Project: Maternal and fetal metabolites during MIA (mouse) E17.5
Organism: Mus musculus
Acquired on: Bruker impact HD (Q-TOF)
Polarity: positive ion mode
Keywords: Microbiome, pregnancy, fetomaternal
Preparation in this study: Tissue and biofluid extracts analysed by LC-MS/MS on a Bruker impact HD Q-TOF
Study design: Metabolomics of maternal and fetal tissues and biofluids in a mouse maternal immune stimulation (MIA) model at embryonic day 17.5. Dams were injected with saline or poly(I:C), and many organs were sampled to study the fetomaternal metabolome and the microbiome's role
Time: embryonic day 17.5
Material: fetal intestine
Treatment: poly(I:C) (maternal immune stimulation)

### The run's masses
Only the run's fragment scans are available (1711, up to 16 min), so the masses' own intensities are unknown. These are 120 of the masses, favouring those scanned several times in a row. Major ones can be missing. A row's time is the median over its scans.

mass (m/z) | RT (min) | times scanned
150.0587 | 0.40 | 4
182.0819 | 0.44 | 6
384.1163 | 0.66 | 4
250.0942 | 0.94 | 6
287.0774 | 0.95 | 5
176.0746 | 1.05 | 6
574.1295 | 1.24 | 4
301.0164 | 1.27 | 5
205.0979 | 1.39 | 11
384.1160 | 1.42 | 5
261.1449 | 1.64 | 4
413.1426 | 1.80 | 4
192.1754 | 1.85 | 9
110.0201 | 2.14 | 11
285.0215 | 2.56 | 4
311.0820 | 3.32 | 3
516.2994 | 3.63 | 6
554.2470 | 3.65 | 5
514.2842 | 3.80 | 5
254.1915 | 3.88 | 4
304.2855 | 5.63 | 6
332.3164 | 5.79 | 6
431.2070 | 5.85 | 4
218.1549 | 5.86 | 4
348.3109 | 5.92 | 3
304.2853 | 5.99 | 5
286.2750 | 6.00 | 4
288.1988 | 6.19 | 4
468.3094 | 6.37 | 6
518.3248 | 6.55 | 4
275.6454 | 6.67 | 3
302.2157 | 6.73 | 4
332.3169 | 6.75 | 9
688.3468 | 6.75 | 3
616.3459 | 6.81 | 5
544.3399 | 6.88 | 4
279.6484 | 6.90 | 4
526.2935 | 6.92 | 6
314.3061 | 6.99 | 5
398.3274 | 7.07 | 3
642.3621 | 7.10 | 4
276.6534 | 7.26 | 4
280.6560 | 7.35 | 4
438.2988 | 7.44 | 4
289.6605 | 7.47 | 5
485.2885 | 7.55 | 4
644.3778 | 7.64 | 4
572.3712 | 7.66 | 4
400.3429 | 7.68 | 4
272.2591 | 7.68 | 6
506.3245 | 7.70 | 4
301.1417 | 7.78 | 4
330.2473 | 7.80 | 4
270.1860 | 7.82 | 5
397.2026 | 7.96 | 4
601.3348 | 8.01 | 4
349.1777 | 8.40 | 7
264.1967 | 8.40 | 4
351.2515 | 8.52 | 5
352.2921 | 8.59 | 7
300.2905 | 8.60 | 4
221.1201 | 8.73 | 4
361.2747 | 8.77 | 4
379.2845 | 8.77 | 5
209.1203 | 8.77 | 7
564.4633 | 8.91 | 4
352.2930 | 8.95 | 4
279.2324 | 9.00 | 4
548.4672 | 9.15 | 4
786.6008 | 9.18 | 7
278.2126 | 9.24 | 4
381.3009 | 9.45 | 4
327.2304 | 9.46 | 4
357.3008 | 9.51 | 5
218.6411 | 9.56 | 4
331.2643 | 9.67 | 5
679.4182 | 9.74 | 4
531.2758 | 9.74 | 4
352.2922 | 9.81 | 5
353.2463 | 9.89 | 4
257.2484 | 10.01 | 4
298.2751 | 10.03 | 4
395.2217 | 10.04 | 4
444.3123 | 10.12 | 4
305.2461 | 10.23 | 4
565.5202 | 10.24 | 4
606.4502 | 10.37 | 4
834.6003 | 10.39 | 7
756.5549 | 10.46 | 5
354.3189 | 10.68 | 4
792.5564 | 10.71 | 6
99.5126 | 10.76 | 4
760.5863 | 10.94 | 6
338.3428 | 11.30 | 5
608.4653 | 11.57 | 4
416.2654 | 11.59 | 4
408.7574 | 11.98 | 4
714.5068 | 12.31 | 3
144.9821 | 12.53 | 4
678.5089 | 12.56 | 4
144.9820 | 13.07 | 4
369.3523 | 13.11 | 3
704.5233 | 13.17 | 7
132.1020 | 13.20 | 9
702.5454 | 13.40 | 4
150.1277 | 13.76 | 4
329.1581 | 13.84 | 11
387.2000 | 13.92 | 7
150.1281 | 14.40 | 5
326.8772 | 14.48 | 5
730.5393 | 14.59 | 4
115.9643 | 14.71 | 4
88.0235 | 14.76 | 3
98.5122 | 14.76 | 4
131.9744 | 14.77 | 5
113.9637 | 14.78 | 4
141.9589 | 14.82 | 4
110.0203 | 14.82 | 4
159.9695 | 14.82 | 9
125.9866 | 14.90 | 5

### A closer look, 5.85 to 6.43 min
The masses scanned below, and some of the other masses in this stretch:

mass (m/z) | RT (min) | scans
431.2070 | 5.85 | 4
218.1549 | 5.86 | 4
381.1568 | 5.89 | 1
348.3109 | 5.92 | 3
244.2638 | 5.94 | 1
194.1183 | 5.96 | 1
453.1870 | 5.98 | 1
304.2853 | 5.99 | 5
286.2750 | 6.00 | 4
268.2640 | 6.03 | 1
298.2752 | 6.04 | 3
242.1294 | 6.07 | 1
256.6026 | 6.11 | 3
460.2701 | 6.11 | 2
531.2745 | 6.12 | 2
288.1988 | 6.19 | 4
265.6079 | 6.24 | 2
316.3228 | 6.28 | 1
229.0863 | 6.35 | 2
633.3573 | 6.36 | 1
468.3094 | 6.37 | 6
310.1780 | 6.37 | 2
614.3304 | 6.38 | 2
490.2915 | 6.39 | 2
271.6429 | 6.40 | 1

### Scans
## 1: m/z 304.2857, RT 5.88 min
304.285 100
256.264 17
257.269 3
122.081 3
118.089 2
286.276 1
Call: [M+H]+ of C17H37NO3; a weak lead is N,N-bis(2-hydroxyethyl)tridecan-1-amine oxide, CCCCCCCCCCCCC[N+]([O-])(CCO)CCO or something close to it.
Candidates for C17H37NO3 [M+H]+, with the chance of each: N,N-bis(2-hydroxyethyl)tridecan-1-amine oxide, CCCCCCCCCCCCC[N+]([O-])(CCO)CCO, p=40% | none of these, p=60%
Peaks: 122.081: C4H12NO3+ | 256.264: C16H34NO+ (CH4O2 lost) | 286.276: C17H36NO2+ (H2O lost) | 304.285: C17H38NO3+ precursor

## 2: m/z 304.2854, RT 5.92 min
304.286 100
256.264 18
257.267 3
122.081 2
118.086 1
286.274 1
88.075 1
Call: [M+H]+ of C17H37NO3; a weak lead is N,N-bis(2-hydroxyethyl)tridecan-1-amine oxide, CCCCCCCCCCCCC[N+]([O-])(CCO)CCO or something close to it. Class: Organonitrogen compounds.
Candidates for C17H37NO3 [M+H]+, with the chance of each: N,N-bis(2-hydroxyethyl)tridecan-1-amine oxide, CCCCCCCCCCCCC[N+]([O-])(CCO)CCO, p=40% | none of these, p=60%
Peaks: 118.086: C5H12NO2+ | 122.081: C4H12NO3+ | 256.264: C16H34NO+ (CH4O2 lost) | 304.286: C17H38NO3+ precursor

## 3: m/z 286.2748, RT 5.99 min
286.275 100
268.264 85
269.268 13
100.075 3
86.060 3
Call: Likely formula C17H35NO2 ([M+H]+, ion C17H36NO2+).
Peaks: 268.264: C17H34NO+ (H2O lost) | 286.275: C17H36NO2+ precursor

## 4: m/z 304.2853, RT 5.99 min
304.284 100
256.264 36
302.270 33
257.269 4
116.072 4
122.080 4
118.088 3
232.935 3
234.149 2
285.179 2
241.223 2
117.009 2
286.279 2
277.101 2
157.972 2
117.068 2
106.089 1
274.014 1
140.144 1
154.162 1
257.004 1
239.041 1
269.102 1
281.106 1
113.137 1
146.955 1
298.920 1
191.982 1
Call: Ion formula probably C17H38NO3+. This scan alone may not settle the call.

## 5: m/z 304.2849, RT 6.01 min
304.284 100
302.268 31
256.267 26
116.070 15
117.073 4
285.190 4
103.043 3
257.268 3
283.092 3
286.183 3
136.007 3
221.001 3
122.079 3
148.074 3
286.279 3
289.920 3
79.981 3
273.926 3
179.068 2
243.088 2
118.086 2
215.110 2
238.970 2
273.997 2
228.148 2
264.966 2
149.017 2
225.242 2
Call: Ion formula probably C17H38NO3+.

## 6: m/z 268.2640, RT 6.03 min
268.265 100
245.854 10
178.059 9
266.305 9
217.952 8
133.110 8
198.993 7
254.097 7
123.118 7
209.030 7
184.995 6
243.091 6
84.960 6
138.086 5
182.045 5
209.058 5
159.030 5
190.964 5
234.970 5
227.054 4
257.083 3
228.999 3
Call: Ion formula probably C17H34NO+. This scan alone may not settle the call.

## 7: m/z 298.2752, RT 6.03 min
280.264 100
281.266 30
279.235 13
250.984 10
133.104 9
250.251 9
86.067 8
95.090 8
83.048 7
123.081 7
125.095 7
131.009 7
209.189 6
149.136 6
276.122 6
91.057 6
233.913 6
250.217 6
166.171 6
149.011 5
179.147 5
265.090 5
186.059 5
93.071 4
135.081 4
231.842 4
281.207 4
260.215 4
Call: A weak lead: SPB 18:2;O2, C18H35NO2, [M+H]+.
Peaks: 123.081: C8H11O+ | 135.081: C9H11O+ | 250.217: C16H28NO+ | 280.264: C18H34NO+ (H2O lost)

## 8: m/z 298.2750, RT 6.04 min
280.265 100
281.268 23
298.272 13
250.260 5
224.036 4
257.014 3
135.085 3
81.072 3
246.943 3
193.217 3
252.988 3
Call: Likely formula C18H35NO2 ([M+H]+, ion C18H36NO2+).
Candidates for C18H35NO2 [M+H]+, with the chance of each: Cassine, CC(=O)CCCCCCCCCCC1CCC(O)C(C)N1, p=8% | none of these, p=92%
Peaks: 280.265: C18H34NO+ (H2O lost) | 298.272: C18H36NO2+ precursor

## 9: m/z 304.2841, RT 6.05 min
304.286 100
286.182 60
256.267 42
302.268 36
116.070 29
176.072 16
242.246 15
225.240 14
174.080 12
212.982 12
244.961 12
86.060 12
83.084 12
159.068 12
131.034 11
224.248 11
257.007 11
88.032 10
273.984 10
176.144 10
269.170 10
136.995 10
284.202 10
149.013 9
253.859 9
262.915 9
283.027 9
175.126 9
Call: Ion formula probably C17H38NO3+. This scan alone may not settle the call.

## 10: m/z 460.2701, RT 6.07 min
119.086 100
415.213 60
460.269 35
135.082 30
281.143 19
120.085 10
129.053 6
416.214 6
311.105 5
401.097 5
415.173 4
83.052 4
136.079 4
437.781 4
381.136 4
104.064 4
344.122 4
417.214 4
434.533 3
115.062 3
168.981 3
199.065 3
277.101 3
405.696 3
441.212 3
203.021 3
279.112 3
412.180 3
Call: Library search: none. No confident formula. Precursor loses C2H7N to 415.213. Low-mass fragments fit 119.086 C9H11+.

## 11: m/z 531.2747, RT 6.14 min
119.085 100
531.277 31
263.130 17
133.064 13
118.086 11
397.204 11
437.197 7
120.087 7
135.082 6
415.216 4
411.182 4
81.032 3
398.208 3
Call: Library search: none. No confident formula. Low-mass fragments fit 119.085 C9H11+, 118.086 C5H12NO2+.

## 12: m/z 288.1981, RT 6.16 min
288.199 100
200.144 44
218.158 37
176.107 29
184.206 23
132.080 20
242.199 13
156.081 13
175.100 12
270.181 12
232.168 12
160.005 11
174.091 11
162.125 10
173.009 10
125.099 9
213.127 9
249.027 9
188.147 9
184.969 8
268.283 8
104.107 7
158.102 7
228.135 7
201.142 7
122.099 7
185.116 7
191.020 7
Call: Ion formula probably C15H30NO2S+. This scan alone may not settle the call.

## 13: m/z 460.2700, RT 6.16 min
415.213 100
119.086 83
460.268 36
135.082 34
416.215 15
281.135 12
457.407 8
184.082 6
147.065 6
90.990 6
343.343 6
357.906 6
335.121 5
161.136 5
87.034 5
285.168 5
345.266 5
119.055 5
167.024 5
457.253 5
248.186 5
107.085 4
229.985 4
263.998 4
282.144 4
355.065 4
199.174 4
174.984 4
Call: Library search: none. No confident formula. Precursor loses C2H7N to 415.213. Low-mass fragments fit 119.086 C9H11+.

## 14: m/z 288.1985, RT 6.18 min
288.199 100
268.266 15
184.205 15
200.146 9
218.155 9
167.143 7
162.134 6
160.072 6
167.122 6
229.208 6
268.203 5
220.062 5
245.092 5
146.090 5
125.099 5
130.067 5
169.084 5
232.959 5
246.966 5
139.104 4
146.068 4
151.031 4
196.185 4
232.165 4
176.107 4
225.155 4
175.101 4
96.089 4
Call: Ion formula probably C15H30NO2S+. This scan alone may not settle the call.

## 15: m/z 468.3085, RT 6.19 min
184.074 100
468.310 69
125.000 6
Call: Ion formula C22H47NO7P+; adduct and structure open.
Peaks: 125.000: C2H6O4P+ | 184.074: C5H15NO4P+ | 468.310: C22H47NO7P+ precursor

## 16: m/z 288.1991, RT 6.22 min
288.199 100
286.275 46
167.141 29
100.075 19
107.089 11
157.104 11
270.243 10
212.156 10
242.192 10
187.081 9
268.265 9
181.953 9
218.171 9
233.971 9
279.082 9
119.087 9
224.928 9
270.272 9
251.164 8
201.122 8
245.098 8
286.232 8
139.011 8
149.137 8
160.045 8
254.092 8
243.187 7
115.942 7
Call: Ion formula probably C15H30NO2S+. This scan alone may not settle the call.

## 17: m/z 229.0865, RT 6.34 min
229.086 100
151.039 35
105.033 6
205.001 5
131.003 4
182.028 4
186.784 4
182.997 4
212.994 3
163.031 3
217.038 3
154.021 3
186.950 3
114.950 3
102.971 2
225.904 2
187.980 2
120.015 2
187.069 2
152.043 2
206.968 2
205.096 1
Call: [M+H]+ of C14H12O3; a weak lead is oxybenzone, COc1ccc(C(=O)c2ccccc2)c(O)c1 or something close to it.
Candidates for C14H12O3 [M+H]+, with the chance of each: oxybenzone, COc1ccc(C(=O)c2ccccc2)c(O)c1, p=33% | (2-hydroxy-5-methoxyphenyl)-phenylmethanone, COc1ccc(O)c(C(=O)c2ccccc2)c1, p=7% | none of these, p=60%
Peaks: 105.033: C7H5O+ | 151.039: C8H7O3+ (C6H6 lost) | 229.086: C14H13O3+ precursor

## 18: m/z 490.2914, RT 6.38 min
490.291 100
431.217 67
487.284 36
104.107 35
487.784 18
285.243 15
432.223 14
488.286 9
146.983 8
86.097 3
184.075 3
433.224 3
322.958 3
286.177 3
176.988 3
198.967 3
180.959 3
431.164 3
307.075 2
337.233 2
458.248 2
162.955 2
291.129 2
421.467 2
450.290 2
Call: [M+Na]+ of LPC 14:0, C22H46NO7P.
Peaks: 86.097: C5H12N+ | 104.107: C5H14NO+ | 146.983: C2H5NaO4P+ | 285.243: C17H33O3+ | 286.177: C11H29NO5P+ | 431.217: C19H37NaO7P+ (C3H9N lost)

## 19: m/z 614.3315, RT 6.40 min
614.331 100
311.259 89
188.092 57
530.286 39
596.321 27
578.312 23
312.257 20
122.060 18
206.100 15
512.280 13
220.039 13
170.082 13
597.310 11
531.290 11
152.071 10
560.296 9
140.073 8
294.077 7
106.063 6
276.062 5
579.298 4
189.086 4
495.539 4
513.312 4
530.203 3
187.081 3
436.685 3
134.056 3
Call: Ion formula probably C27H53NO12P+.
Candidates for C27H52NO12P [M+H]+, with the chance of each: CCCCCCC=CCCCCCCCC(=O)OCC(O)COP(=O)(O)OCCNCC1(O)OCC(O)C(O)C1O (in silico), p=9% | CCCCCCC=CCCCCCCCC(=O)OC(CO)COP(=O)(O)OCCNCC1(O)OCC(O)C(O)C1O (in silico), p=4% | none of these, p=87%
Peaks: 122.060: C7H8NO+ | 152.071: C8H10NO2+ | 170.082: C8H12NO3+ | 188.092: C8H14NO4+ | 276.062: C10H15NO6P+ | 294.077: C17H12NO4+ | 311.259: C19H35O3+ | 512.280: C26H43NO7P+ | 578.312: C27H49NO10P+ (2 H2O lost) | 596.321: C27H51NO11P+ (H2O lost) | 614.331: C27H53NO12P+ precursor

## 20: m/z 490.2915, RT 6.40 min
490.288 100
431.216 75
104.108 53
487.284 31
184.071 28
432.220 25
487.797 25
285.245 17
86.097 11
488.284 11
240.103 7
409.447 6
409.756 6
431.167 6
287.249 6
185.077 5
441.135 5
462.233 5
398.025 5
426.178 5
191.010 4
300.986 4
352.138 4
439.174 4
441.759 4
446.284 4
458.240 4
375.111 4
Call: A weak lead: LPC 14:0, C22H46NO7P, [M+Na]+.
Peaks: 86.097: C5H12N+ | 104.108: C5H14NO+ | 285.245: C20H31N+• | 431.216: C19H37NaO7P+ (C3H9N lost) | 490.288: C22H46NNaO7P+ precursor

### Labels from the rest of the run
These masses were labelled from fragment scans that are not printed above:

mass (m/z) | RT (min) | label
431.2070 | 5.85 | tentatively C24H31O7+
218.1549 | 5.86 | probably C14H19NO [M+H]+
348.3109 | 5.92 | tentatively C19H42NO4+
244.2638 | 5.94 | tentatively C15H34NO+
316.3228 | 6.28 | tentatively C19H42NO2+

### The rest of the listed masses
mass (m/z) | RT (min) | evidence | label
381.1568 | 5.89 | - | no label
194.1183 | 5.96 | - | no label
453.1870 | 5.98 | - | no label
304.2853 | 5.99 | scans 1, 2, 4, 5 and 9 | tentatively N,N-bis(2-hydroxyethyl)tridecan-1-amine oxide or an isomer, C17H37NO3 [M+H]+, usually a lab contaminant
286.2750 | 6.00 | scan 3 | probably C17H35NO2 [M+H]+
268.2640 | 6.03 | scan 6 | tentatively C17H34NO+
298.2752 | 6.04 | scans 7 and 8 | tentatively SPB 18:2;O2, C18H35NO2 [M+H]+
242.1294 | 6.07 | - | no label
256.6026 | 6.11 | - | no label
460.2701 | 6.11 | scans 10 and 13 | no label
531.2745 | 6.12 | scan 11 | no label
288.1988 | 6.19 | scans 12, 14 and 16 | tentatively C15H30NO2S+
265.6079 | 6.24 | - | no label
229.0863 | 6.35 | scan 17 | tentatively oxybenzone or an isomer, C14H12O3 [M+H]+
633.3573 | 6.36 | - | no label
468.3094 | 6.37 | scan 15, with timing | probably [M+H]+ of the molecule that gives 490.2915 (LPC 14:0)
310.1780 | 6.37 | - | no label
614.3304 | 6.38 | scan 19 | tentatively C27H53NO12P+
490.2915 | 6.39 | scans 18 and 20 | LPC 14:0, C22H46NO7P [M+Na]+
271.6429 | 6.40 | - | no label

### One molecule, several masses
- At 6.39 min, 2 masses probably come from one molecule, LPC 14:0 (C22H46NO7P): 490.2915 [M+Na]+ and 468.3094 [M+H]+.